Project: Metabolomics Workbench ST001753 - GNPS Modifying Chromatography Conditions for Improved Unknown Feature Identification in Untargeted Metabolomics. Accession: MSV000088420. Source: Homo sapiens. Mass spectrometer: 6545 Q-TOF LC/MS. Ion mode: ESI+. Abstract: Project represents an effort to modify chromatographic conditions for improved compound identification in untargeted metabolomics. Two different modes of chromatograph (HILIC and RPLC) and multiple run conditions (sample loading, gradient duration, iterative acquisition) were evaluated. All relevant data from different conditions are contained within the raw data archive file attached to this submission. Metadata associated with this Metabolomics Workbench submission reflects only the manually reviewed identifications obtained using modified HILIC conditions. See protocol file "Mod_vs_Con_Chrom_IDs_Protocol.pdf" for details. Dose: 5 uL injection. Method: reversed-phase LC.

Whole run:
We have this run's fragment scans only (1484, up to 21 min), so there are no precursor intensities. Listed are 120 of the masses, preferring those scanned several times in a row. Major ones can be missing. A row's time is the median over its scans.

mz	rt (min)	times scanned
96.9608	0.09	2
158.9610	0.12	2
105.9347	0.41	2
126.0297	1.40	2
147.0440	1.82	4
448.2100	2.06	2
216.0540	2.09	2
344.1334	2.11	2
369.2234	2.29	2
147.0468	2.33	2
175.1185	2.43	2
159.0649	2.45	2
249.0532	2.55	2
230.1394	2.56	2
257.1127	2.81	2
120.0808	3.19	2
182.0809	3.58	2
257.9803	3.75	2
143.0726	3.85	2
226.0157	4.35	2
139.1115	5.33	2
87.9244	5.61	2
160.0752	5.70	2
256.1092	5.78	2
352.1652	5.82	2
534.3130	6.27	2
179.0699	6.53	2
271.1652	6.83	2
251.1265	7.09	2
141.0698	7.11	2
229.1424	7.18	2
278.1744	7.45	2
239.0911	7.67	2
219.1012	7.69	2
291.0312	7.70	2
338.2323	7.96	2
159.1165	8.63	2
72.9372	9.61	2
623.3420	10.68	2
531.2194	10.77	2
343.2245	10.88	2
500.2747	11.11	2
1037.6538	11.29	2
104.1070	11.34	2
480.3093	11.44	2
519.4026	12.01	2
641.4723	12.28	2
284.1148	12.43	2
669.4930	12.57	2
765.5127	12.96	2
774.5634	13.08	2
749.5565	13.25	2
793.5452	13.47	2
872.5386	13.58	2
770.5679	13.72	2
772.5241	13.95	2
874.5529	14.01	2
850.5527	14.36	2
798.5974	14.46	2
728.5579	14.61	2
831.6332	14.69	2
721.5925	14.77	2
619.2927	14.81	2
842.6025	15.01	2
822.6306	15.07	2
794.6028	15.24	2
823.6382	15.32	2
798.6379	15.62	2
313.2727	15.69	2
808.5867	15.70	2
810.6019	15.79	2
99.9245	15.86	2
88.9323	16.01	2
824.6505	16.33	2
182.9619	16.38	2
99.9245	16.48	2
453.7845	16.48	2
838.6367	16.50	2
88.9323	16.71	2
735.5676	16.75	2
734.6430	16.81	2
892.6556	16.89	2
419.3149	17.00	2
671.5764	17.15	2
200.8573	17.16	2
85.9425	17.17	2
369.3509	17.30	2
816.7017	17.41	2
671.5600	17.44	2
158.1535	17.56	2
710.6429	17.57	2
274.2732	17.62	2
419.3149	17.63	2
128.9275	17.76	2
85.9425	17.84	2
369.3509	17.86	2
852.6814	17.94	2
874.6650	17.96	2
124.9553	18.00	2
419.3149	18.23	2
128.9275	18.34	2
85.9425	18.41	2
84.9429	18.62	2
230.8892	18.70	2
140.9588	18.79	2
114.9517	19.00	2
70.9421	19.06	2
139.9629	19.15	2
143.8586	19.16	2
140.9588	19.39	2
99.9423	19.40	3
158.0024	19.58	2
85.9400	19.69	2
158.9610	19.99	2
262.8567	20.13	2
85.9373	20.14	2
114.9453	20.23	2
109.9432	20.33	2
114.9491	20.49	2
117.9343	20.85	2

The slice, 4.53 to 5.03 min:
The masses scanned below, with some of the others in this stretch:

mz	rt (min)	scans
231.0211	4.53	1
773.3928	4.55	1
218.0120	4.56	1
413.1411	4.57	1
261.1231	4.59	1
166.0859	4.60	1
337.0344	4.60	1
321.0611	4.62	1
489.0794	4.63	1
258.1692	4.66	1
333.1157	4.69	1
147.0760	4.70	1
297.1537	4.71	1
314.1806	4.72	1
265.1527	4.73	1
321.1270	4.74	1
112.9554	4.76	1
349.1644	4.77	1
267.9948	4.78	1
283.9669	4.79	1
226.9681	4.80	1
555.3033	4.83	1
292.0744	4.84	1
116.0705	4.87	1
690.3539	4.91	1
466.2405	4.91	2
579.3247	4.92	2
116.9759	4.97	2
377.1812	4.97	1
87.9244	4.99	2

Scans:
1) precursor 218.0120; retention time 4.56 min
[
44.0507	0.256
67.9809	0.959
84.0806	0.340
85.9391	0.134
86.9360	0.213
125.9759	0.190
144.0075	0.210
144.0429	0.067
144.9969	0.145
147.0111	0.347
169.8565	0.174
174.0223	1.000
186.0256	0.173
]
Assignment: Neutral losses: CO2 to 174.0223. No confident formula. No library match.

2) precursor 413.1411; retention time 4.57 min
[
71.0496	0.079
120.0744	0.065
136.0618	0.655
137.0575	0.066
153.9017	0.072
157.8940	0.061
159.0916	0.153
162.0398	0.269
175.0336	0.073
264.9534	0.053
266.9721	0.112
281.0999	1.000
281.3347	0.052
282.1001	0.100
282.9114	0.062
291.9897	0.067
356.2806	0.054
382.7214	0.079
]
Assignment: Likely N6-Threonylcarbamoyladenosine, CC(O)C(NC(=O)Nc1ncnc2c1ncn2C1OC(CO)C(O)C1O)C(=O)O (C15H20N6O8, [M+H]+). Likely class: Purine nucleosides.
Candidates for C15H20N6O8 [M+H]+, with the chance of each:
- N6-Threonylcarbamoyladenosine, CC(O)C(NC(=O)Nc1ncnc2c1ncn2C1OC(CO)C(O)C1O)C(=O)O 0.79
- other 0.21
Annotated peaks:
- m/z 175.0336 C5H7N2O5+
- m/z 159.0916 C10H11N2+
- m/z 136.0618 C5H6N5+ protonated adenine
- m/z 71.0496 C4H7O+

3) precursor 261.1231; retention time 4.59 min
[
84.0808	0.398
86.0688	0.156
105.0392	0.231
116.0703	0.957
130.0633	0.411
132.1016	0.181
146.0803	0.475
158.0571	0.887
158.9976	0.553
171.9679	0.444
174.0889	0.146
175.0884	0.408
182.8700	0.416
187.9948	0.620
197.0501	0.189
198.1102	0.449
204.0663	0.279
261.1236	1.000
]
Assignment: C14H17N2O3+; most likely C14H16N2O3 as [M+H]+. No structure assigned. Some main peaks are unassigned, so the spectrum may be mixed.

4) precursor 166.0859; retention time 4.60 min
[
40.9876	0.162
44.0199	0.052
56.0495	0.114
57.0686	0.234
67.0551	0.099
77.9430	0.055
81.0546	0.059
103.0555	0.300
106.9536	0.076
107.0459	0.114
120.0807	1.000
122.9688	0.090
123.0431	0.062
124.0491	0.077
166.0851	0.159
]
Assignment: C9H12NO2+; most likely C9H11NO2 as [M+H]+. No structure assigned.
Candidates for C9H11NO2 [M+H]+, with the chance of each:
- Phenylalanine, NC(Cc1ccccc1)C(=O)O 0.18
- other 0.82
Annotated peaks:
- m/z 166.0851 C9H12NO2+ precursor
- m/z 123.0431 C7H7O2+
- m/z 120.0807 C8H10N+
- m/z 67.0551 C5H7+
- m/z 56.0495 C3H6N+

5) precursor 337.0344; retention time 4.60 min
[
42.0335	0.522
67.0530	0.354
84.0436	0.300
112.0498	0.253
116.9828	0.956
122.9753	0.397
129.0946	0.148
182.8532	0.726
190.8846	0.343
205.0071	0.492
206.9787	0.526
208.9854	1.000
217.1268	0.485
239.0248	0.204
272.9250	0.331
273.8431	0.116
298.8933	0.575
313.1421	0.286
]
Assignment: Fragments with one fitting formula: 112.0498 C4H6N3O+, 84.0436 C4H6NO+, 42.0335 C2H4N+. Commonly read as 84.0436 (glutamate or glutamine fragment), though other structures fit. No confident formula. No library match.

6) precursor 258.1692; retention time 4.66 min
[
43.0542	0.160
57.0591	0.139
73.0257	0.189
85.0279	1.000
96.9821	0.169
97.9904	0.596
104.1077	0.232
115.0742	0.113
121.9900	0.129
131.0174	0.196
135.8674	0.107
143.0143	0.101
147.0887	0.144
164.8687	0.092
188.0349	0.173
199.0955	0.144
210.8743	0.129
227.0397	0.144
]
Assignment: Tentatively the lipid CAR 6:1 (C13H23NO4, [M+H]+). Some main peaks are unassigned, so the spectrum may be mixed.

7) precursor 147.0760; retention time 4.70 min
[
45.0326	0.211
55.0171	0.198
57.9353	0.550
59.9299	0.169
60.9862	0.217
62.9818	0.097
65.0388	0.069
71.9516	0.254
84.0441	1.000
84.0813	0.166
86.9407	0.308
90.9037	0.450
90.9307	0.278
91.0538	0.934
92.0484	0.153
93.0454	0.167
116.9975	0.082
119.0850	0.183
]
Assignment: Ion formula probably C5H11N2O3+. Some main peaks are unassigned, so the spectrum may be mixed.

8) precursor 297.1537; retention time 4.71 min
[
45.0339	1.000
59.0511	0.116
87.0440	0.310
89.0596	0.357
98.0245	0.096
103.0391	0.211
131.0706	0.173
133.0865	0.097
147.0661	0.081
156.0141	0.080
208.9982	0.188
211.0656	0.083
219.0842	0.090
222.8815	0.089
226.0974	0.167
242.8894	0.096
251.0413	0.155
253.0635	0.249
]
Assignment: Ion formula probably C12H25O8+.
Annotated peaks:
- m/z 133.0865 C6H13O3+
- m/z 131.0706 C6H11O3+
- m/z 103.0391 C4H7O3+
- m/z 89.0596 C4H9O2+
- m/z 87.0440 C4H7O2+
- m/z 45.0339 C2H5O+

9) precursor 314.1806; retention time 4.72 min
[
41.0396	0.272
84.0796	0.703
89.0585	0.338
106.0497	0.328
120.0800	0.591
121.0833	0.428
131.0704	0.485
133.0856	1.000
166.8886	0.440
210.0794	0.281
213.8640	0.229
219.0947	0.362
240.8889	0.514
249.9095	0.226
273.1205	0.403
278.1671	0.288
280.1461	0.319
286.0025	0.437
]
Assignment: Fragments with one fitting formula: 133.0856 C6H13O3+, 106.0497 C3H8NO3+. Commonly read as 133.0856 (polyethylene glycol unit), though other structures fit. No confident formula. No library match.

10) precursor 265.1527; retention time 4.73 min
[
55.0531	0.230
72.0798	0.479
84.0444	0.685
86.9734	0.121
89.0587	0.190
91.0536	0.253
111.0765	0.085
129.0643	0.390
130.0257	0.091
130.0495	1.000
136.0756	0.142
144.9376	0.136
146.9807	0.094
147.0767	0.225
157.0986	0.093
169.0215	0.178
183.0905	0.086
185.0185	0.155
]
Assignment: Fragments with one fitting formula: 136.0756 C8H10NO+, 130.0495 C5H8NO3+, 91.0536 C7H7+, 89.0587 C4H9O2+, 84.0444 C4H6NO+, 72.0798 C4H10N+. Commonly read as 91.0536 (benzyl or tropylium), 89.0587 (polyethylene glycol unit), 84.0444 (glutamate or glutamine fragment), though other structures fit. No confident formula. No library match.

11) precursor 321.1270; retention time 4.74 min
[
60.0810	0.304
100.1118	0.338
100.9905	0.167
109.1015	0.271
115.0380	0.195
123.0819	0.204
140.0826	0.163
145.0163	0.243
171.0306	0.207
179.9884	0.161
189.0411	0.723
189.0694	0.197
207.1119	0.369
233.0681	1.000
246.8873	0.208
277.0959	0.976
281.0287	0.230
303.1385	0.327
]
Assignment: Fragments with one fitting formula: 115.0380 C5H7O3+, 109.1015 C8H13+, 100.1118 C6H14N+, 60.0810 C3H10N+. No confident formula. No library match.

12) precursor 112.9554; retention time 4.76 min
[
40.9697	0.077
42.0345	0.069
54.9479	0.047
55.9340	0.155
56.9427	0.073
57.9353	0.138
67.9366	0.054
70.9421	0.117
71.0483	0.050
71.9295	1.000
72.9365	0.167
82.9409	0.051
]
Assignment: Likely inorganic or metal-containing ion.

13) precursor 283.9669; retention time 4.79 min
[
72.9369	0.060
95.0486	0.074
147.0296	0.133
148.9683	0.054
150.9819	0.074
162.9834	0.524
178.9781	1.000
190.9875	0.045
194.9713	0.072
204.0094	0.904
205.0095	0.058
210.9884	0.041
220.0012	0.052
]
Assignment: Probably not a sample metabolite as such: iron adduct ion, FeC9H10NO4S+.

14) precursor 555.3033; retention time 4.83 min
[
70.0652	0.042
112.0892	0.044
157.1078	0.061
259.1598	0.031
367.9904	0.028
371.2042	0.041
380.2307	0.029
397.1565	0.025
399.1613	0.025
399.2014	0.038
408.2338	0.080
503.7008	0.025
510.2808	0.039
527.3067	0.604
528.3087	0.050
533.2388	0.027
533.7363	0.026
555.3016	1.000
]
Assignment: C27H39N8O5+; most likely C27H38N8O5 as [M+H]+. No structure assigned. Likely class: Carboxylic acids and derivatives.
Candidates for C27H38N8O5 [M+H]+, with the chance of each:
- N=C(N)NCCCC1NC(=O)C(Cc2ccccc2)NC(=O)CNC(=O)C2CCCN2C(=O)C2CCCN2C1=O (in silico) 0.07
- N=C(N)NCCCC1NC(=O)C2CCCN2C(=O)C(Cc2ccccc2)NC(=O)CNC(=O)C2CCCN2C1=O (in silico) 0.05
- N=C(N)NCCCC1NC(=O)C2CCCN2C(=O)CNC(=O)C2CCCN2C(=O)C(Cc2ccccc2)NC1=O (in silico) 0.03
- other 0.85
Annotated peaks:
- m/z 555.3016 C27H39N8O5+ precursor
- m/z 527.3067 C26H39N8O4+
- m/z 510.2808 C26H36N7O4+
- m/z 408.2338 C18H30N7O4+
- m/z 399.2014 C21H27N4O4+
- m/z 371.2042 C15H27N6O5+
- m/z 157.1078 C6H13N4O+
- m/z 70.0652 C4H8N+

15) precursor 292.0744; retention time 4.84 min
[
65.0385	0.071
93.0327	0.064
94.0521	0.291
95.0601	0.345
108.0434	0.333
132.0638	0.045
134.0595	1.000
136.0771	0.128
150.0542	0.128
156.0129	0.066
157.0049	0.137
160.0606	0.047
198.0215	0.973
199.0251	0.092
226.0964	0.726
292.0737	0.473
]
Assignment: Likely CC(=O)Nc1ccc(S(=O)(=O)Nc2ccccn2)cc1 (C13H13N3O3S, [M+H]+). Likely class: Benzene and substituted derivatives.
Candidates for C13H13N3O3S [M+H]+, with the chance of each:
- CC(=O)Nc1ccc(S(=O)(=O)Nc2ccccn2)cc1 0.82
- other 0.18
Annotated peaks:
- m/z 292.0737 C13H14N3O3S+ precursor
- m/z 226.0964 C13H12N3O+
- m/z 198.0215 C8H8NO3S+ (*S(=O)(=O)c1ccc(NC(C)=O)cc1)
- m/z 150.0542 C8H8NO2+
- m/z 134.0595 C8H8NO+ (*c1ccc(NC(C)=O)cc1)
- m/z 108.0434 C6H6NO+
- m/z 95.0601 C5H7N2+ (*Nc1ccccn1)
- m/z 94.0521 C5H6N2+•
- m/z 93.0327 C6H5O+
- m/z 65.0385 C5H5+

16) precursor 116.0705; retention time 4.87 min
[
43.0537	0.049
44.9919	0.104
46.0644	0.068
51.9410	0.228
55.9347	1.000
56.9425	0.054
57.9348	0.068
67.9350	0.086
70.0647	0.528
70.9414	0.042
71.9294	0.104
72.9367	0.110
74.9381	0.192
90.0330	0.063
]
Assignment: Composition C5H10NO2+; not identified further. Some main peaks are unassigned, so the spectrum may be mixed.

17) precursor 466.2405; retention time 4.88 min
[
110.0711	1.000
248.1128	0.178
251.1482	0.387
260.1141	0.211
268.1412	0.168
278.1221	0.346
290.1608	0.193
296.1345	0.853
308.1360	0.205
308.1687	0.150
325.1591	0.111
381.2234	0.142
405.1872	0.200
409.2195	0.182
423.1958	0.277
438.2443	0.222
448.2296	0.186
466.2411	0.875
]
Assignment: C20H32N7O6+; most likely C20H31N7O6 as [M+H]+. No structure assigned. Likely class: Carboxylic acids and derivatives.
Annotated peaks:
- m/z 466.2411 C20H32N7O6+ precursor
- m/z 448.2296 C20H30N7O5+
- m/z 438.2443 C19H32N7O5+
- m/z 423.1958 C18H27N6O6+
- m/z 409.2195 C18H29N6O5+
- m/z 405.1872 C18H25N6O5+
- m/z 381.2234 C17H29N6O4+
- m/z 296.1345 C12H18N5O4+
- m/z 290.1608 C14H20N5O2+
- m/z 260.1141 C12H14N5O2+
- m/z 251.1482 C11H23O6+
- m/z 110.0711 C5H8N3+

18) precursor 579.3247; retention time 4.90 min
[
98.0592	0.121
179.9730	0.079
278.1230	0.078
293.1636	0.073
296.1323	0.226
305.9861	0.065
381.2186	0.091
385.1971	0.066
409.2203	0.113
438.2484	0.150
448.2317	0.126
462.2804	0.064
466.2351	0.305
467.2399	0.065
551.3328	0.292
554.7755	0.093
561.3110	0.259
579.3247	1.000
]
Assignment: Ion formula probably C26H43N8O7+. Another ion of the same compound would help confirm this.
Annotated peaks:
- m/z 579.3247 C26H43N8O7+ precursor
- m/z 561.3110 C26H41N8O6+
- m/z 462.2804 C22H36N7O4+
- m/z 381.2186 C12H29N8O6+
- m/z 293.1636 C19H21N2O+
- m/z 98.0592 C5H8NO+

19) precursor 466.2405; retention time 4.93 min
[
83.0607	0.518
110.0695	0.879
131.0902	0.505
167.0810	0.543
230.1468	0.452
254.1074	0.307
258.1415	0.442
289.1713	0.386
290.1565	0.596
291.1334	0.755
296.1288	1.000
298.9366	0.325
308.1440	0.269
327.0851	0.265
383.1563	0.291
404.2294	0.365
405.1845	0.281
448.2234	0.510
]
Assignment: C20H32N7O6+; most likely C20H31N7O6 as [M+H]+. No structure assigned. This scan alone may not settle the call.
Annotated peaks:
- m/z 383.1563 C19H21N5O4+•
- m/z 291.1334 C15H19N2O4+
- m/z 290.1565 C9H20N7O4+
- m/z 258.1415 C9H18N6O3+•
- m/z 167.0810 C8H11N2O2+
- m/z 83.0607 C4H7N2+

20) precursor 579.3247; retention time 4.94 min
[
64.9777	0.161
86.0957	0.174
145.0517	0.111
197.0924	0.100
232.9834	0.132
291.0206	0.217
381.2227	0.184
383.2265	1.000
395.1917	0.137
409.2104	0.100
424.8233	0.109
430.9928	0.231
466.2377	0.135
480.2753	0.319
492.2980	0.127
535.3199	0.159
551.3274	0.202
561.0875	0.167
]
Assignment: Neutral losses: CO to 551.3274. Fragments with one fitting formula: 86.0957 C5H12N+. Commonly read as 86.0957 (leucine or isoleucine immonium), though other structures fit. No confident formula. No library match.

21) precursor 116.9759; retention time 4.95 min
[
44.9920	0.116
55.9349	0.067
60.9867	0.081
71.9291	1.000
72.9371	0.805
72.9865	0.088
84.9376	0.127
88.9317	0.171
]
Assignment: Likely inorganic or metal-containing ion.

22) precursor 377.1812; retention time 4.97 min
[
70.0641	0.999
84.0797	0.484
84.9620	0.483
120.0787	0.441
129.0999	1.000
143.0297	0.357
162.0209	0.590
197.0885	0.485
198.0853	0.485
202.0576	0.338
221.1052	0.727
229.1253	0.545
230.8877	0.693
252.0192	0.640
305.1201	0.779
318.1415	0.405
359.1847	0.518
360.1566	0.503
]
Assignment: Fragments with one fitting formula: 70.0641 C4H8N+. Commonly read as 70.0641 (proline immonium), though other structures fit. No confident formula. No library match.

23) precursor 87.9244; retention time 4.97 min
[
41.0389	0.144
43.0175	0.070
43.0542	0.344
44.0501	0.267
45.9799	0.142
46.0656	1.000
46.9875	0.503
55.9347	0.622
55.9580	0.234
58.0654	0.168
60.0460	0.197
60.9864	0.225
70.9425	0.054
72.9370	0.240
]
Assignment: Likely inorganic or metal-containing ion. This scan alone may not settle the call.

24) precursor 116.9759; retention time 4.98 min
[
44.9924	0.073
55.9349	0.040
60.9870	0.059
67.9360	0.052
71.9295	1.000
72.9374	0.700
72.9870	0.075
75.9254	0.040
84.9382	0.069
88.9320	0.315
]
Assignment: Likely inorganic or metal-containing ion.

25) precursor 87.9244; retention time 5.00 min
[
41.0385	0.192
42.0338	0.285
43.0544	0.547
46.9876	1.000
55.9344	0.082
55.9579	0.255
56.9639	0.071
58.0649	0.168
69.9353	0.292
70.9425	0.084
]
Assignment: Likely inorganic or metal-containing ion.

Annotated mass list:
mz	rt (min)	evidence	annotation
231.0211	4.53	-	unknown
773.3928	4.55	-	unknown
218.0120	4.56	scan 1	unknown
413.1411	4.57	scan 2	likely N6-Threonylcarbamoyladenosine, C15H20N6O8 [M+H]+
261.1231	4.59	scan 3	probably C14H16N2O3 [M+H]+ (the spectrum may be mixed)
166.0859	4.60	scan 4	probably C9H11NO2 [M+H]+
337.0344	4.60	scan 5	unknown
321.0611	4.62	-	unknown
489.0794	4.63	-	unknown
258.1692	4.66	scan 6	tentatively CAR 6:1, C13H23NO4 [M+H]+ (the spectrum may be mixed)
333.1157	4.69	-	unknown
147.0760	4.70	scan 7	tentatively C5H11N2O3+ (the spectrum may be mixed)
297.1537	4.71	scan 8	tentatively C12H25O8+
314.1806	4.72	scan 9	unknown
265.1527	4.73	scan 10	unknown
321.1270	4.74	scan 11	unknown
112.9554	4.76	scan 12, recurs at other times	probably an inorganic or metal-containing ion (perhaps background, or a peak's tail)
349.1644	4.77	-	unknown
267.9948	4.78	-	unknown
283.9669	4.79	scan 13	probably an iron adduct ion
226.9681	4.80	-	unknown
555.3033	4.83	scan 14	probably C27H38N8O5 [M+H]+
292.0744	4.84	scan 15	likely CC(=O)Nc1ccc(S(=O)(=O)Nc2ccccn2)cc1, C13H13N3O3S [M+H]+
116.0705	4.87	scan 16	probably C5H10NO2+ (the spectrum may be mixed)
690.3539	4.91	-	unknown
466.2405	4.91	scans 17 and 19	probably C20H31N7O6 [M+H]+
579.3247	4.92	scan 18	tentatively C26H43N8O7+
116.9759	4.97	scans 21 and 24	probably an inorganic or metal-containing ion
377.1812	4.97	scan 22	unknown
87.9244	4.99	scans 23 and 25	probably an inorganic or metal-containing ion